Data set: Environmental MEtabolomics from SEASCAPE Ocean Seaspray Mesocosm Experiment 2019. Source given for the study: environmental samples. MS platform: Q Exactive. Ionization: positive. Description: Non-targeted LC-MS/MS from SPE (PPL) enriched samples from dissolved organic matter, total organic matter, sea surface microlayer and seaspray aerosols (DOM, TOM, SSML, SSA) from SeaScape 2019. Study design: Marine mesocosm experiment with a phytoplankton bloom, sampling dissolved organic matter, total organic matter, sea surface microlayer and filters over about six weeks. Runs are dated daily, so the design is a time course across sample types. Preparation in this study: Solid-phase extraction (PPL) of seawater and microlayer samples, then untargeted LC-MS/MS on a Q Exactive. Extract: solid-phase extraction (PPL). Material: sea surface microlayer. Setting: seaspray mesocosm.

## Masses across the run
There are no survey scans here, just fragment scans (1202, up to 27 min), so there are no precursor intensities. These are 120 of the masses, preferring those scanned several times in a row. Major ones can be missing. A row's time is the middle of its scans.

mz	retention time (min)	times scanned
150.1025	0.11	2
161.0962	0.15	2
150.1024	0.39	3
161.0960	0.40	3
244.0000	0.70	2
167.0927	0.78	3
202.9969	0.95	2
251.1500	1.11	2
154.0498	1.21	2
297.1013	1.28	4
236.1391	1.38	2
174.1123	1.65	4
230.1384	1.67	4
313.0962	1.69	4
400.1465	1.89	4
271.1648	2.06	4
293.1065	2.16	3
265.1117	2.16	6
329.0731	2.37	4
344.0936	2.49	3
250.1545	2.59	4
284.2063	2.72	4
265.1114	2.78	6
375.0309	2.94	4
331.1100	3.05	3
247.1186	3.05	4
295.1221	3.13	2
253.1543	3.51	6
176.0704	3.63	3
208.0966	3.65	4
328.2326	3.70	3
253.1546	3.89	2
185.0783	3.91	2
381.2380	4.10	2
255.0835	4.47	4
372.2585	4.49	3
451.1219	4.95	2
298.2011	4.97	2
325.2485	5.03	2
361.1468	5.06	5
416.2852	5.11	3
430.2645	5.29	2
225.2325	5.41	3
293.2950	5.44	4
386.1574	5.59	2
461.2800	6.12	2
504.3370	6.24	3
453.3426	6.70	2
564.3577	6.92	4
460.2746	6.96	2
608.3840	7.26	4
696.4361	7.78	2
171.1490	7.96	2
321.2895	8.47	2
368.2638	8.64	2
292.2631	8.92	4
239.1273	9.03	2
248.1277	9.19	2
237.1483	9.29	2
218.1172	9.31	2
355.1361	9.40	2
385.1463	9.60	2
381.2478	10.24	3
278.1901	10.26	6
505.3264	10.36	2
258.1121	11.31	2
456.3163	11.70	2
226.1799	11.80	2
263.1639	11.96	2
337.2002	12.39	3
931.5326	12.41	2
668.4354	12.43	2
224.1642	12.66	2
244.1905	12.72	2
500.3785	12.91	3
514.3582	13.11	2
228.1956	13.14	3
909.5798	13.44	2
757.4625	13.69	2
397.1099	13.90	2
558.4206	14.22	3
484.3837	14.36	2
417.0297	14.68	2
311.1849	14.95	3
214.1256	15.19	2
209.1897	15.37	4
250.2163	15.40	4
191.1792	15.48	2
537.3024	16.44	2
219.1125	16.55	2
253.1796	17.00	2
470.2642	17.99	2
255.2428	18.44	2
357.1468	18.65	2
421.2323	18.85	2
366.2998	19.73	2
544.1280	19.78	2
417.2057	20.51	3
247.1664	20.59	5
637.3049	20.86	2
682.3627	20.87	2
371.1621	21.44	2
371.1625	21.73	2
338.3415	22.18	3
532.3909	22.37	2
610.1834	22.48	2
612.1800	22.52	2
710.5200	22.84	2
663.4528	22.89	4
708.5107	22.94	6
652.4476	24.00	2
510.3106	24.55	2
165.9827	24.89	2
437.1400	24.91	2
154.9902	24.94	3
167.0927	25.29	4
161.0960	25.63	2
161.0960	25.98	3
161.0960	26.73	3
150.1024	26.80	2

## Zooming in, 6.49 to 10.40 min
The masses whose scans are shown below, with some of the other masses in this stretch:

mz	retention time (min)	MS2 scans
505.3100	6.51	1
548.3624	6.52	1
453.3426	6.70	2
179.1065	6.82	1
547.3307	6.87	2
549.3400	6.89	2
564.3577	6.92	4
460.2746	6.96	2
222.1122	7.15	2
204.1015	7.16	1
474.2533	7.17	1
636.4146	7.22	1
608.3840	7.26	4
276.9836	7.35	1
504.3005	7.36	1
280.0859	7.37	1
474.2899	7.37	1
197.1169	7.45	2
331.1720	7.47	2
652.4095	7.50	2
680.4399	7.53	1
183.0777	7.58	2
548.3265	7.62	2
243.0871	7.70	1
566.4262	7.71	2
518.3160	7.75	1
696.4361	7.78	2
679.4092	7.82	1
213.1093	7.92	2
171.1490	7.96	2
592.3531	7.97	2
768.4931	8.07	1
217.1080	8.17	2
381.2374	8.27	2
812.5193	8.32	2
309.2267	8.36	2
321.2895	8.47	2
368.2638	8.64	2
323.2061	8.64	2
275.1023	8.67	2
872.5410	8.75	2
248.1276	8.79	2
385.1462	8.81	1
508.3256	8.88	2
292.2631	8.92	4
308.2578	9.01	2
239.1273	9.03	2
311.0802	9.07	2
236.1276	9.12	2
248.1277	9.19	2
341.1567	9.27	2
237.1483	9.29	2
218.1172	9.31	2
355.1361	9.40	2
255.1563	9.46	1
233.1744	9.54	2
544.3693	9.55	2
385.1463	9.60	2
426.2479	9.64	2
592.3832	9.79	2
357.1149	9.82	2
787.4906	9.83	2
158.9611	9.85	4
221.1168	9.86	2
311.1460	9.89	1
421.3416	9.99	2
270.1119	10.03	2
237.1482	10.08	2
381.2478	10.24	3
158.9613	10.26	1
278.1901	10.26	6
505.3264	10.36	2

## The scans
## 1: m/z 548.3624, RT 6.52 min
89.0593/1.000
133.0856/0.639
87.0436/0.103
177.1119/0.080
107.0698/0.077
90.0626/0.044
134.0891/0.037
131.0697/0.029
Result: C24H54NO12+; most likely C24H50O12 as [M+NH4]+. No structure assigned. Class: Organooxygen compounds.
Peak assignments:
87.0436 = C4H7O2+
89.0593 = C4H9O2+
107.0698 = C4H11O3+
133.0856 = C6H13O3+
177.1119 = C8H17O4+
Structure candidates for C24H50O12 [M+NH4]+, most likely first:
CCOCCOCCOCCOCCOCCOCCOCCOCCOCCOCCOCCO (in silico) 0.13
not listed 0.87

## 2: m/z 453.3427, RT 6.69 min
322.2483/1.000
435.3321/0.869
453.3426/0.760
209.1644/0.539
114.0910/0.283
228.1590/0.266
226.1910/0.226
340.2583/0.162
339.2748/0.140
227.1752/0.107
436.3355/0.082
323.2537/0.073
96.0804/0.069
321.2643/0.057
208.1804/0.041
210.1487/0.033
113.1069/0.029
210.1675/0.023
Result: Ion formula C24H45N4O4+; adduct and structure open. Class: Lactams.
Peak assignments:
96.0804 = C6H10N+
114.0910 = C6H12NO+
208.1804 = C12H22N3+
209.1644 = C12H21N2O+
226.1910 = C12H24N3O+
227.1752 = C12H23N2O2+
228.1590 = C12H22NO3+
321.2643 = C18H33N4O+ (loss of C6H12O3)
322.2483 = C18H32N3O2+ (loss of C6H13NO2)
339.2748 = C18H35N4O2+ (loss of C6H10O2)
340.2583 = C18H34N3O3+ (loss of C6H11NO)
435.3321 = C24H43N4O3+ (loss of H2O)
453.3426 = precursor

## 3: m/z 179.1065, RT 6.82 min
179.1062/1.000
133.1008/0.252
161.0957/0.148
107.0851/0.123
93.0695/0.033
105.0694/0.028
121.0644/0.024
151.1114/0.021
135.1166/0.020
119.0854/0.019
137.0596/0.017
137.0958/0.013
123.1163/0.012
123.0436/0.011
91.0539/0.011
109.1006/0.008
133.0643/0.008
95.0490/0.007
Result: Ion formula C11H15O2+; adduct and structure open.
Peak assignments:
91.0539 = C7H7+ (loss of C4H8O2)
93.0695 = C7H9+ (loss of C4H6O2)
105.0694 = C8H9+ (loss of C3H6O2)
107.0851 = C8H11+ (loss of C3H4O2)
119.0854 = C9H11+ (loss of C2H4O2)
121.0644 = C8H9O+ (loss of C3H6O)
123.0436 = C7H7O2+ (loss of C4H8)
123.1163 = C9H15+ (loss of C2O2)
133.1008 = C10H13+ (loss of CH2O2)
135.1166 = C10H15+ (loss of CO2)
137.0596 = C8H9O2+ (loss of C3H6)
137.0958 = C9H13O+ (loss of C2H2O)
151.1114 = C10H15O+ (loss of CO)
161.0957 = C11H13O+ (loss of H2O)
179.1062 = precursor

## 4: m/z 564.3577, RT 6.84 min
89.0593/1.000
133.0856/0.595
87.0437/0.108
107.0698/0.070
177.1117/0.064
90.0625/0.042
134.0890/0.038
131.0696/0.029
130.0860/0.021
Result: Tentative: dodecaethylene glycol (C24H50O13, [M+NH4]+), OCCOCCOCCOCCOCCOCCOCCOCCOCCOCCOCCOCCO, or a close isomer. Compound class: Organic oxygen compounds > Organooxygen compounds.
Peak assignments:
87.0437 = C4H7O2+
89.0593 = C4H9O2+
131.0696 = C6H11O3+
133.0856 = C6H13O3+
177.1117 = C8H17O4+

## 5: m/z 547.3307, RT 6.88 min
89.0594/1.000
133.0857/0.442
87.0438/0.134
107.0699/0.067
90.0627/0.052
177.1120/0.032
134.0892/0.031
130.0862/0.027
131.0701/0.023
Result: Elutes with scan 4, and together they fit one molecule, C24H50O13, as [M+NH4]+ there and [M+H]+ here. Likely dodecaethylene glycol, OCCOCCOCCOCCOCCOCCOCCOCCOCCOCCOCCOCCO (C24H50O13, [M+H]+). Class: Organooxygen compounds.
Peak assignments:
87.0438 = C4H7O2+
89.0594 = C4H9O2+ (*CCOCCO)
107.0699 = C4H11O3+ (*OCCOCCO)
133.0857 = C6H13O3+ (*CCOCCOCCO)
Structure candidates for C24H50O13 [M+H]+, most likely first:
dodecaethylene glycol, OCCOCCOCCOCCOCCOCCOCCOCCOCCOCCOCCOCCO 0.84
not listed 0.16

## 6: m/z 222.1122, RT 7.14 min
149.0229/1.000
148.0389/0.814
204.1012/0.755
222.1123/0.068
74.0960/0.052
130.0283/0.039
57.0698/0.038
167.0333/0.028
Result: C12H16NO3+; most likely C12H15NO3 as [M+H]+. No structure assigned. Class: Benzene and substituted derivatives.
Peak assignments:
74.0960 = C4H12N+ (loss of C8H4O3)
148.0389 = C8H6NO2+ (loss of C4H10O)
149.0229 = C8H5O3+ (loss of C4H11N)
204.1012 = C12H14NO2+ (loss of H2O)
222.1123 = precursor
Structure candidates for C12H15NO3 [M+H]+, most likely first:
2-(butylcarbamoyl)benzoic acid, CCCCNC(=O)c1ccccc1C(=O)O 0.12
2-(2-methylpropylcarbamoyl)benzoic acid, CC(C)CNC(=O)c1ccccc1C(=O)O 0.09
not listed 0.79

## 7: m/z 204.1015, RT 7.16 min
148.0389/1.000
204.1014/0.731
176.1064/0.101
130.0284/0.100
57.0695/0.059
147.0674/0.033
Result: Comes out with scan 6, and together they fit one molecule, C12H15NO3, as [M+H]+ there and [M+H-H2O]+ here. So this ion is probably C12H14NO2+.
Peak assignments:
57.0695 = C4H9+ (loss of C8H5NO2)
148.0389 = C8H6NO2+ (loss of C4H8)
176.1064 = C11H14NO+ (loss of CO)
204.1014 = precursor

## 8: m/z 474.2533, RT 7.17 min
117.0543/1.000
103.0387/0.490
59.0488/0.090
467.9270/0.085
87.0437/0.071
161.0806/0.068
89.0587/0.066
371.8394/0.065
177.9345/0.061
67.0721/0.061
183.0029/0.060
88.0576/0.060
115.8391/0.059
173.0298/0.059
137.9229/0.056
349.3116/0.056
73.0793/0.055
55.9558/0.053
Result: Small ions: 161.0806 C7H13O4+, 117.0543 C5H9O3+, 103.0387 C4H7O3+, 87.0437 C4H7O2+, 59.0488 C3H7O+. Ranked ion formulas (unconfirmed): C19H40NO12+, score 0.24. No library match.

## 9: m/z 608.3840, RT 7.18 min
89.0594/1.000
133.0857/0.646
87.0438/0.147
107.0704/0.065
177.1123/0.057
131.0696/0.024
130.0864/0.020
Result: [M+NH4]+ of C26H54O14: HO-PEG13-OH, OCCOCCOCCOCCOCCOCCOCCOCCOCCOCCOCCOCCOCCO. Class: Organooxygen compounds.
Peak assignments:
87.0438 = C4H7O2+
89.0594 = C4H9O2+ (*CCOCCO)
107.0704 = C4H11O3+ (*OCCOCCO)
133.0857 = C6H13O3+ (*CCOCCOCCO)
177.1123 = C8H17O4+ (*CCOCCOCCOCCO)
Structure candidates for C26H54O14 [M+NH4]+, most likely first:
HO-PEG13-OH, OCCOCCOCCOCCOCCOCCOCCOCCOCCOCCOCCOCCOCCO 0.97
not listed 0.03

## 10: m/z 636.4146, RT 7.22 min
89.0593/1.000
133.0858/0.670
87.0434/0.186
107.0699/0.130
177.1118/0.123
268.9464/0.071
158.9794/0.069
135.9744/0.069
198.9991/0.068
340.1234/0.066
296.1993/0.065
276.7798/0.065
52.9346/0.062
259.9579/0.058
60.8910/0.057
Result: C28H62NO14+; most likely C28H58O14 as [M+NH4]+. No structure assigned. Class: Organooxygen compounds.
Peak assignments:
87.0434 = C4H7O2+
89.0593 = C4H9O2+
107.0699 = C4H11O3+
133.0858 = C6H13O3+
177.1118 = C8H17O4+
296.1993 = C20H26NO+
340.1234 = C12H22NO10+
Structure candidates for C28H58O14 [M+NH4]+, most likely first:
CCOCCOCCOCCOCCOCCOCCOCCOCCOCCOCCOCCOCCOCCO 0.19
OCCOCCOCCOCCOCCOCCOCCCCOCCOCCOCCOCCOCCOCCO (in silico) 0.13
not listed 0.68

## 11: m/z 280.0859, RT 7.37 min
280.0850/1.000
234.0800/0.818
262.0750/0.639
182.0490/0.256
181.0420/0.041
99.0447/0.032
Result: C11H14N5O2S+; most likely C11H13N5O2S as [M+H]+. No structure assigned.
Peak assignments:
181.0420 = C8H9N2OS+ (loss of C3H5N3O)
182.0490 = C6H8N5S+ (loss of C5H6O2)
234.0800 = C10H12N5S+ (loss of CH2O2)
262.0750 = C11H12N5OS+ (loss of H2O)
280.0850 = precursor
Structure candidates for C11H13N5O2S [M+H]+, most likely first:
CSc1nc(NCC=C(C)C(=O)O)c2[nH]cnc2n1 (in silico) 0.22
not listed 0.78

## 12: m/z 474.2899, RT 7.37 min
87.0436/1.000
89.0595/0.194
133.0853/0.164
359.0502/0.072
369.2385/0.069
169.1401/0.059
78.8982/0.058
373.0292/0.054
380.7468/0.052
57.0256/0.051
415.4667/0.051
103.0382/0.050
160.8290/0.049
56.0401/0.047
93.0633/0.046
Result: Ion formula probably C20H44NO11+. This spectrum alone may not be enough to confirm it.
Peak assignments:
87.0436 = C4H7O2+
89.0595 = C4H9O2+
103.0382 = C4H7O3+
133.0853 = C6H13O3+

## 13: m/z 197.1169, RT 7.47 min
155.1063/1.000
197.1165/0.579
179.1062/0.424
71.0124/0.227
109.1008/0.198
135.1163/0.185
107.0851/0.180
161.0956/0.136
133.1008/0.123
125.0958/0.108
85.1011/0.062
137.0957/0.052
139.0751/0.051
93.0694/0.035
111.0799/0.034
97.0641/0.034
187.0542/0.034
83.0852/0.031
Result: Ion formula C11H17O3+; adduct and structure open.
Peak assignments:
71.0124 = C3H3O2+ (loss of C8H14O)
85.1011 = C6H13+ (loss of C5H4O3)
107.0851 = C8H11+ (loss of C3H6O3)
109.1008 = C8H13+ (loss of C3H4O3)
125.0958 = C8H13O+ (loss of C3H4O2)
133.1008 = C10H13+ (loss of CH2O2 + H2O)
135.1163 = C10H15+ (loss of CH2O3)
137.0957 = C9H13O+ (loss of C2H4O2)
139.0751 = C8H11O2+ (loss of C3H6O)
155.1063 = C9H15O2+ (loss of C2H2O)
161.0956 = C11H13O+ (loss of 2 H2O)
179.1062 = C11H15O2+ (loss of H2O)
197.1165 = precursor

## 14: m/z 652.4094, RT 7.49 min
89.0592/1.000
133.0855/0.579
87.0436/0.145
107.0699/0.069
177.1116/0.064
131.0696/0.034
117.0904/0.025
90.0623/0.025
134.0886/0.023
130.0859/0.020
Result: Formula C28H58O15, ion [M+NH4]+. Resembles HO-PEG14-OH (OCCOCCOCCOCCOCCOCCOCCOCCOCCOCCOCCOCCOCCOCCO) but not peak for peak; possibly an isomer.
Peak assignments:
87.0436 = C4H7O2+
89.0592 = C4H9O2+
117.0904 = C6H13O2+
131.0696 = C6H11O3+
133.0855 = C6H13O3+
177.1116 = C8H17O4+

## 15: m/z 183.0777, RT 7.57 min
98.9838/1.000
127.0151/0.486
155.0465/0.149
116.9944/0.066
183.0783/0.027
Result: [M+H]+ of C6H15O4P: Triethyl phosphate, CCOP(=O)(OCC)OCC. Class: Organic phosphoric acids and derivatives.
Peak assignments:
98.9838 = H4O4P+ (loss of C6H12)
127.0151 = C2H8O4P+ (loss of C4H8)
155.0465 = C4H12O4P+ (loss of C2H4)
183.0783 = precursor
Structure candidates for C6H15O4P [M+H]+, most likely first:
Triethyl phosphate, CCOP(=O)(OCC)OCC 0.98
not listed 0.02

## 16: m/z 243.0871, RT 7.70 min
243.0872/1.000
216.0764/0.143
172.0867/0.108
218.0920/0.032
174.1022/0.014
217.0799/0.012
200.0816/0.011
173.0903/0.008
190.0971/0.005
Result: Level 2: lumichrome | C12H10N4O2 | [M+H]+ | Cc1cc2nc3[nH]c(=O)[nH]c(=O)c3nc2cc1C A positional isomer or stereoisomer could give the same spectrum. (Pteridines and derivatives).
Peak assignments:
172.0867 = C10H10N3+ (loss of C2HNO2)
200.0816 = C11H10N3O+ (loss of HNCO)
216.0764 = C11H10N3O2+ (loss of HCN)
243.0872 = precursor

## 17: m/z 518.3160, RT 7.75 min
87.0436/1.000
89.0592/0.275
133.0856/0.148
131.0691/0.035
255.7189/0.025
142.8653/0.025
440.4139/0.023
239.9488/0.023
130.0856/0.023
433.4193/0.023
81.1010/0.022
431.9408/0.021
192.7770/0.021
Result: C22H48NO12+; most likely C22H44O12 as [M+NH4]+. No structure assigned. Class: Carboxylic acids and derivatives.
Peak assignments:
87.0436 = C4H7O2+
89.0592 = C4H9O2+
133.0856 = C6H13O3+
Structure candidates for C22H44O12 [M+NH4]+, most likely first:
CC(=O)OCCOCCOCCOCCOCCOCCOCCOCCOCCOCCO (in silico) 0.21
COC(=O)CCOCCOCCOCCOCCOCCOCCOCCOCCOCCO 0.03
not listed 0.76

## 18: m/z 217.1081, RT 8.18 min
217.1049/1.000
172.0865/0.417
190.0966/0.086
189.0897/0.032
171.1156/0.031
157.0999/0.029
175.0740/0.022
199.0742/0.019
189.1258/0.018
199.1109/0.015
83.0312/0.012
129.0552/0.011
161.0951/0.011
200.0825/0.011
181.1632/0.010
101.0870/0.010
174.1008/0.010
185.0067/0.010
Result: Mass differences fit HCN to 190.0966, CH3NO to 172.0865. Ranked ion formulas (unconfirmed): C11H13N4O+, score 0.96. If right, neutral C11H12N4O, [M+H]+. Under C11H13N4O+: fragment formulas: 190.0966 C10H12N3O+, 172.0865 C10H10N3+. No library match.

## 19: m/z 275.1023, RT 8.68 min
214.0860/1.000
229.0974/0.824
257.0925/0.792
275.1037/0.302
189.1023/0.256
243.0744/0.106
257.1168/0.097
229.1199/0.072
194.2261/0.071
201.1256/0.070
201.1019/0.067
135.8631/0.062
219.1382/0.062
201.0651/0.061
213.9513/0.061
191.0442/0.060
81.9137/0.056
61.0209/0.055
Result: C14H15N2O4+; most likely C14H14N2O4 as [M+H]+. No structure assigned.
Peak assignments:
189.1023 = C11H13N2O+ (loss of C3H2O3)
191.0442 = C9H7N2O3+ (loss of C5H8O)
201.0651 = C11H9N2O2+ (loss of C3H6O2)
201.1019 = C12H13N2O+ (loss of C2H2O3)
214.0860 = C13H12NO2+ (loss of CH3NO2)
229.0974 = C13H13N2O2+ (loss of CH2O2)
275.1037 = precursor

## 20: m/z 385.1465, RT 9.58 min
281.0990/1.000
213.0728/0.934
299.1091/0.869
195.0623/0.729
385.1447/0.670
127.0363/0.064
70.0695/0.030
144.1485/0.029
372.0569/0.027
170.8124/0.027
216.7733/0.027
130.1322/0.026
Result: Likely CC(O)CC(=O)OC(C)CC(=O)OC(C)CC(=O)OC(C)CC(=O)O (C16H26O9, [M+Na]+). Class: Carboxylic acids and derivatives.
Peak assignments:
127.0363 = C4H8NaO3+
195.0623 = C8H12NaO4+ (loss of C8H14O5)
213.0728 = C8H14NaO5+ (loss of C8H12O4)
281.0990 = C12H18NaO6+ (loss of C4H8O3)
299.1091 = C12H20NaO7+ (loss of C4H6O2)
385.1447 = precursor
Structure candidates for C16H26O9 [M+Na]+, most likely first:
CC(O)CC(=O)OC(C)CC(=O)OC(C)CC(=O)OC(C)CC(=O)O 0.78
not listed 0.22

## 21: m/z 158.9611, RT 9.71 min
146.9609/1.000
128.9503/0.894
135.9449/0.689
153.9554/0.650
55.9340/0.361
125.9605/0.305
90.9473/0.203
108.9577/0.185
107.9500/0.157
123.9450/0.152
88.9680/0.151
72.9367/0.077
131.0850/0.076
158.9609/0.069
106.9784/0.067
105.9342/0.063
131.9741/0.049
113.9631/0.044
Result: Likely inorganic or metal-containing ion.

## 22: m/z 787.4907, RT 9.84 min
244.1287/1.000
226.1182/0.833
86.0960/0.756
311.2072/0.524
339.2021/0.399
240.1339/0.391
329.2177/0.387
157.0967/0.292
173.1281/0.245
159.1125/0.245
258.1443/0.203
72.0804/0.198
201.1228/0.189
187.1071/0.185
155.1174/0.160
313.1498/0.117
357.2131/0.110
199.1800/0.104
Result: Ion formula probably C36H67N8O11+. Class: Carboxylic acids and derivatives.
Peak assignments:
72.0804 = C4H10N+
86.0960 = C5H12N+
155.1174 = C8H15N2O+
157.0967 = C7H13N2O2+
159.1125 = C7H15N2O2+
173.1281 = C8H17N2O2+
187.1071 = C8H15N2O3+
199.1800 = C11H23N2O+
201.1228 = C9H17N2O3+
226.1182 = C10H16N3O3+
240.1339 = C11H18N3O3+
244.1287 = C10H18N3O4+
258.1443 = C11H20N3O4+
311.2072 = C15H27N4O3+
313.1498 = C13H21N4O5+
329.2177 = C15H29N4O4+

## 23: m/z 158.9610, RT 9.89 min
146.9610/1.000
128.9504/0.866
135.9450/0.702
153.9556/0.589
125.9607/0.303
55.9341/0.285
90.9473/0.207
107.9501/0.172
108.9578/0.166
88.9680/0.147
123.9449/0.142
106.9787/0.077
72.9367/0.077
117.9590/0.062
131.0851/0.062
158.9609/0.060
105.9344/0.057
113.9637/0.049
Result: Likely inorganic or metal-containing ion.

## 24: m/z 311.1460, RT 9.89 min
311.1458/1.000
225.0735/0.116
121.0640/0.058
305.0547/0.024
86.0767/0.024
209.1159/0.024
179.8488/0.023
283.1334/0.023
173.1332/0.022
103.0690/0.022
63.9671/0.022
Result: Ion formula probably C14H24NaO6+.
Peak assignments:
121.0640 = C8H9O+
209.1159 = C12H17O3+
225.0735 = C9H14NaO5+ (loss of C5H10O)
311.1458 = precursor
Structure candidates for C14H24O6 [M+Na]+, most likely first:
bis[2-(hydroxymethyl)butyl] (E)-but-2-enedioate, CCC(CO)COC(=O)C=CC(=O)OCC(CC)CO 0.11
dipropan-2-yl 3,3-dimethoxycyclobutane-1,1-dicarboxylate, COC1(OC)CC(C(=O)OC(C)C)(C(=O)OC(C)C)C1 0.03
not listed 0.86

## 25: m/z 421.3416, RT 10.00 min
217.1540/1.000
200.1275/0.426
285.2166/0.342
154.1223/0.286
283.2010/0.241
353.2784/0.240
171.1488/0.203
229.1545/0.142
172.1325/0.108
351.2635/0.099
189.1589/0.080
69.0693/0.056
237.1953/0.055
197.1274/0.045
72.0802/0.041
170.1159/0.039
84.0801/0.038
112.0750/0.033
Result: Ion formula probably C25H45N2O3+.
Peak assignments:
69.0693 = C5H9+
72.0802 = C4H10N+
154.1223 = C9H16NO+
171.1488 = C9H19N2O+
172.1325 = C9H18NO2+
189.1589 = C9H21N2O2+
197.1274 = C10H17N2O2+
200.1275 = C10H18NO3+
217.1540 = C10H21N2O3+
229.1545 = C11H21N2O3+ (loss of C14H24)
237.1953 = C14H25N2O+ (loss of C11H20O2)
283.2010 = C15H27N2O3+ (loss of C10H18)
285.2166 = C15H29N2O3+ (loss of C10H16)
351.2635 = C20H35N2O3+ (loss of C5H10)
353.2784 = C20H37N2O3+ (loss of C5H8)

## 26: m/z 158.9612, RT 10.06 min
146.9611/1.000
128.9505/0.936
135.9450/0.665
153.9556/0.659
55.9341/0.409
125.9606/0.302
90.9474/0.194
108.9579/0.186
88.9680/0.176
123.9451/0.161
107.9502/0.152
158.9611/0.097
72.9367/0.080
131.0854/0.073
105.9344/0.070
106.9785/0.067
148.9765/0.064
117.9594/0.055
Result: Likely inorganic or metal-containing ion.

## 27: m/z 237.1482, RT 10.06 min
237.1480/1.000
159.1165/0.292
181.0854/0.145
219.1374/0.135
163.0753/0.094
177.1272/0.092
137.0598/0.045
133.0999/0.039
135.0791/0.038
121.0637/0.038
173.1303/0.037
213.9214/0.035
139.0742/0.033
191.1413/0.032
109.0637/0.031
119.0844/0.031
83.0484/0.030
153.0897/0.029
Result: C14H21O3+; most likely C14H20O3 as [M+H]+. No structure assigned.
Peak assignments:
83.0484 = C5H7O+ (loss of C9H14O2)
109.0637 = C7H9O+ (loss of C7H12O2)
119.0844 = C9H11+ (loss of C5H10O3)
121.0637 = C8H9O+ (loss of C6H12O2)
133.0999 = C10H13+ (loss of C4H8O3)
137.0598 = C8H9O2+ (loss of C6H12O)
139.0742 = C8H11O2+ (loss of C6H10O)
153.0897 = C9H13O2+ (loss of C5H8O)
159.1165 = C12H15+ (loss of C2H6O3)
163.0753 = C10H11O2+ (loss of C4H10O)
177.1272 = C12H17O+ (loss of C2H4O2)
181.0854 = C10H13O3+ (loss of C4H8)
219.1374 = C14H19O2+ (loss of H2O)
237.1480 = precursor

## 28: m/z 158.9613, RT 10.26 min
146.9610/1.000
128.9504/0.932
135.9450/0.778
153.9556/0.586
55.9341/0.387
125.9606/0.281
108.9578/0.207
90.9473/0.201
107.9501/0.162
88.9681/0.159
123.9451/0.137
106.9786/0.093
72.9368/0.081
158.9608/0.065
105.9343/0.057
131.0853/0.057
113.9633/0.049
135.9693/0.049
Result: Likely inorganic or metal-containing ion.

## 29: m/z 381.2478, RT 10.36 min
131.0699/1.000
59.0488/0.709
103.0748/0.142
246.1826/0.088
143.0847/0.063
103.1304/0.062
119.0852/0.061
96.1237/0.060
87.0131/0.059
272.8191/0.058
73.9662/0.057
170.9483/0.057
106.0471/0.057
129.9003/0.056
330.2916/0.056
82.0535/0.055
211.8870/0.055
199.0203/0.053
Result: C18H37O8+; most likely C18H36O8 as [M+H]+. No structure assigned. Another ion of the same compound would help confirm this.
Peak assignments:
59.0488 = C3H7O+
103.0748 = C5H11O2+
119.0852 = C9H11+
131.0699 = C6H11O3+
143.0847 = C11H11+

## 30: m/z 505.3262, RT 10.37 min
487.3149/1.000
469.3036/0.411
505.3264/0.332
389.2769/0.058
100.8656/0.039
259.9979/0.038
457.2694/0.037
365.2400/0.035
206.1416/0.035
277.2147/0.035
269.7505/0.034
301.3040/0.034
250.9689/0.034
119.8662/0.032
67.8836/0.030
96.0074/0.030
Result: C28H45N2O6+; most likely C28H44N2O6 as [M+H]+. No structure assigned.
Peak assignments:
469.3036 = C28H41N2O4+ (loss of 2 H2O)
487.3149 = C28H43N2O5+ (loss of H2O)
505.3264 = precursor

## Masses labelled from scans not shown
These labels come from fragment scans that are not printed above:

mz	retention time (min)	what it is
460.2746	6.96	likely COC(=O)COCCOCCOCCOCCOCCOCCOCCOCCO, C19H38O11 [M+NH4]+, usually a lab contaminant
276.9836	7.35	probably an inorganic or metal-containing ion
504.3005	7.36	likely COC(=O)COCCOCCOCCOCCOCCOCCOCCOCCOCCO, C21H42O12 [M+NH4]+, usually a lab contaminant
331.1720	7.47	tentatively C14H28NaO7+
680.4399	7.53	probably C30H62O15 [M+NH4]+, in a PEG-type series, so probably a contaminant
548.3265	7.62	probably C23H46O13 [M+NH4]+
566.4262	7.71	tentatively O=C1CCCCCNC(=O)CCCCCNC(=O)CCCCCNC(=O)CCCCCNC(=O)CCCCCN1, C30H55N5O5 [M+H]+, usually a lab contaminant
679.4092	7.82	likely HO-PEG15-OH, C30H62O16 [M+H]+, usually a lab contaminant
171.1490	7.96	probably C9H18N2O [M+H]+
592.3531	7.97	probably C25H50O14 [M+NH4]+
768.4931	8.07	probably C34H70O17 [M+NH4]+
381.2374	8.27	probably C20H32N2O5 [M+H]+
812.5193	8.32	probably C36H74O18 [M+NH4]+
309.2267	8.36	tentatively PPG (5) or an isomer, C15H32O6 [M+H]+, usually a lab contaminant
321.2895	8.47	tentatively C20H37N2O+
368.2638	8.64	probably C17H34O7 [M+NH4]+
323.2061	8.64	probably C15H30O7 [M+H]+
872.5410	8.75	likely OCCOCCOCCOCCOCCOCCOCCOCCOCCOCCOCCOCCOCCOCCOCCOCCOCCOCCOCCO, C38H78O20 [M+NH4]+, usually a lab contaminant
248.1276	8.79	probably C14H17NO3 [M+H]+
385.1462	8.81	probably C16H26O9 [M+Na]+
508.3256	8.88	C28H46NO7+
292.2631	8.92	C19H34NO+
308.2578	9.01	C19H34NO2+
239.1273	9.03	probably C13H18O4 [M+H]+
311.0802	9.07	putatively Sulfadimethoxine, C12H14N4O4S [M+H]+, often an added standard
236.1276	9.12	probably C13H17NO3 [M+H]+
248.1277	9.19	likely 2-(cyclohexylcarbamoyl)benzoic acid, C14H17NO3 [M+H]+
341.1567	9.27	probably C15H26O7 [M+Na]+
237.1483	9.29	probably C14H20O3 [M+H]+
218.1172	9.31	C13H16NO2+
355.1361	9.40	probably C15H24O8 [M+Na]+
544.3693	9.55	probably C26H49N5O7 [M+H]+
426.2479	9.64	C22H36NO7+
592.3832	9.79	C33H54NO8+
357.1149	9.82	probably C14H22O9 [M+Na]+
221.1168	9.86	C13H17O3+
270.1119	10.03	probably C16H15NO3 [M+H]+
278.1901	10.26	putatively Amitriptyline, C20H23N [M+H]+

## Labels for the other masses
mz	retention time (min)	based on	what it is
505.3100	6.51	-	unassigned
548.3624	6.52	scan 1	probably C24H50O12 [M+NH4]+, in a PEG-type series, so probably a contaminant
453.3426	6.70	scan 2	C24H45N4O4+
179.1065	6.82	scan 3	C11H15O2+
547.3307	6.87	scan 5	likely dodecaethylene glycol, C24H50O13 [M+H]+, usually a lab contaminant
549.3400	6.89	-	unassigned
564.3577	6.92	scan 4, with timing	probably [M+NH4]+ of the molecule that gives 547.3307 (likely dodecaethylene glycol), usually a lab contaminant
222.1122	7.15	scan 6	probably C12H15NO3 [M+H]+
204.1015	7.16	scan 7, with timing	probably [M+H-H2O]+ of the molecule that gives 222.1122 (C12H15NO3)
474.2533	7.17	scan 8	unassigned
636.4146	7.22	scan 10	probably C28H58O14 [M+NH4]+, in a PEG-type series, so probably a contaminant
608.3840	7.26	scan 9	HO-PEG13-OH, C26H54O14 [M+NH4]+, usually a lab contaminant
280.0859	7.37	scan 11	probably C11H13N5O2S [M+H]+
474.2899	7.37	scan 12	tentatively C20H44NO11+
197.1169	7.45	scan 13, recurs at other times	C11H17O3+ (perhaps background, or a peak's tail)
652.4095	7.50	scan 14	tentatively HO-PEG14-OH or an isomer, C28H58O15 [M+NH4]+, usually a lab contaminant
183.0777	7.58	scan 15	Triethyl phosphate, C6H15O4P [M+H]+, usually a lab contaminant
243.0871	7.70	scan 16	putatively lumichrome, C12H10N4O2 [M+H]+
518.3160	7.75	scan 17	probably C22H44O12 [M+NH4]+
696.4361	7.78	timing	probably [M+NH4]+ of the molecule that gives 679.4092 (likely HO-PEG15-OH), usually a lab contaminant
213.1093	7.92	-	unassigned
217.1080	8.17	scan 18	unassigned
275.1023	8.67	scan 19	probably C14H14N2O4 [M+H]+
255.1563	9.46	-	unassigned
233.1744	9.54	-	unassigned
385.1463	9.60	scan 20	likely CC(O)CC(=O)OC(C)CC(=O)OC(C)CC(=O)OC(C)CC(=O)O, C16H26O9 [M+Na]+
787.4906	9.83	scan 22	tentatively C36H67N8O11+
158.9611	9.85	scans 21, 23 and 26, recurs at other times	probably an inorganic or metal-containing ion (perhaps background, or a peak's tail)
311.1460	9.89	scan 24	tentatively C14H24NaO6+
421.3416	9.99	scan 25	tentatively C25H45N2O3+
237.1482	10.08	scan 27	probably C14H20O3 [M+H]+
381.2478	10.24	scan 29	probably C18H36O8 [M+H]+
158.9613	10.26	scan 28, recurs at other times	probably an inorganic or metal-containing ion (perhaps background, or a peak's tail)
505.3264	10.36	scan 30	probably C28H44N2O6 [M+H]+

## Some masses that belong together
- At 6.87 min, 2 masses probably come from one molecule, likely dodecaethylene glycol (C24H50O13), usually a lab contaminant: 547.3307 [M+H]+ and 564.3577 [M+NH4]+.
- At 7.15 min, 2 masses probably come from one molecule, C12H15NO3: 222.1122 [M+H]+ and 204.1015 [M+H-H2O]+.
- At 7.82 min, 2 masses probably come from one molecule, likely HO-PEG15-OH (C30H62O16), usually a lab contaminant: 679.4092 [M+H]+ and 696.4361 [M+NH4]+.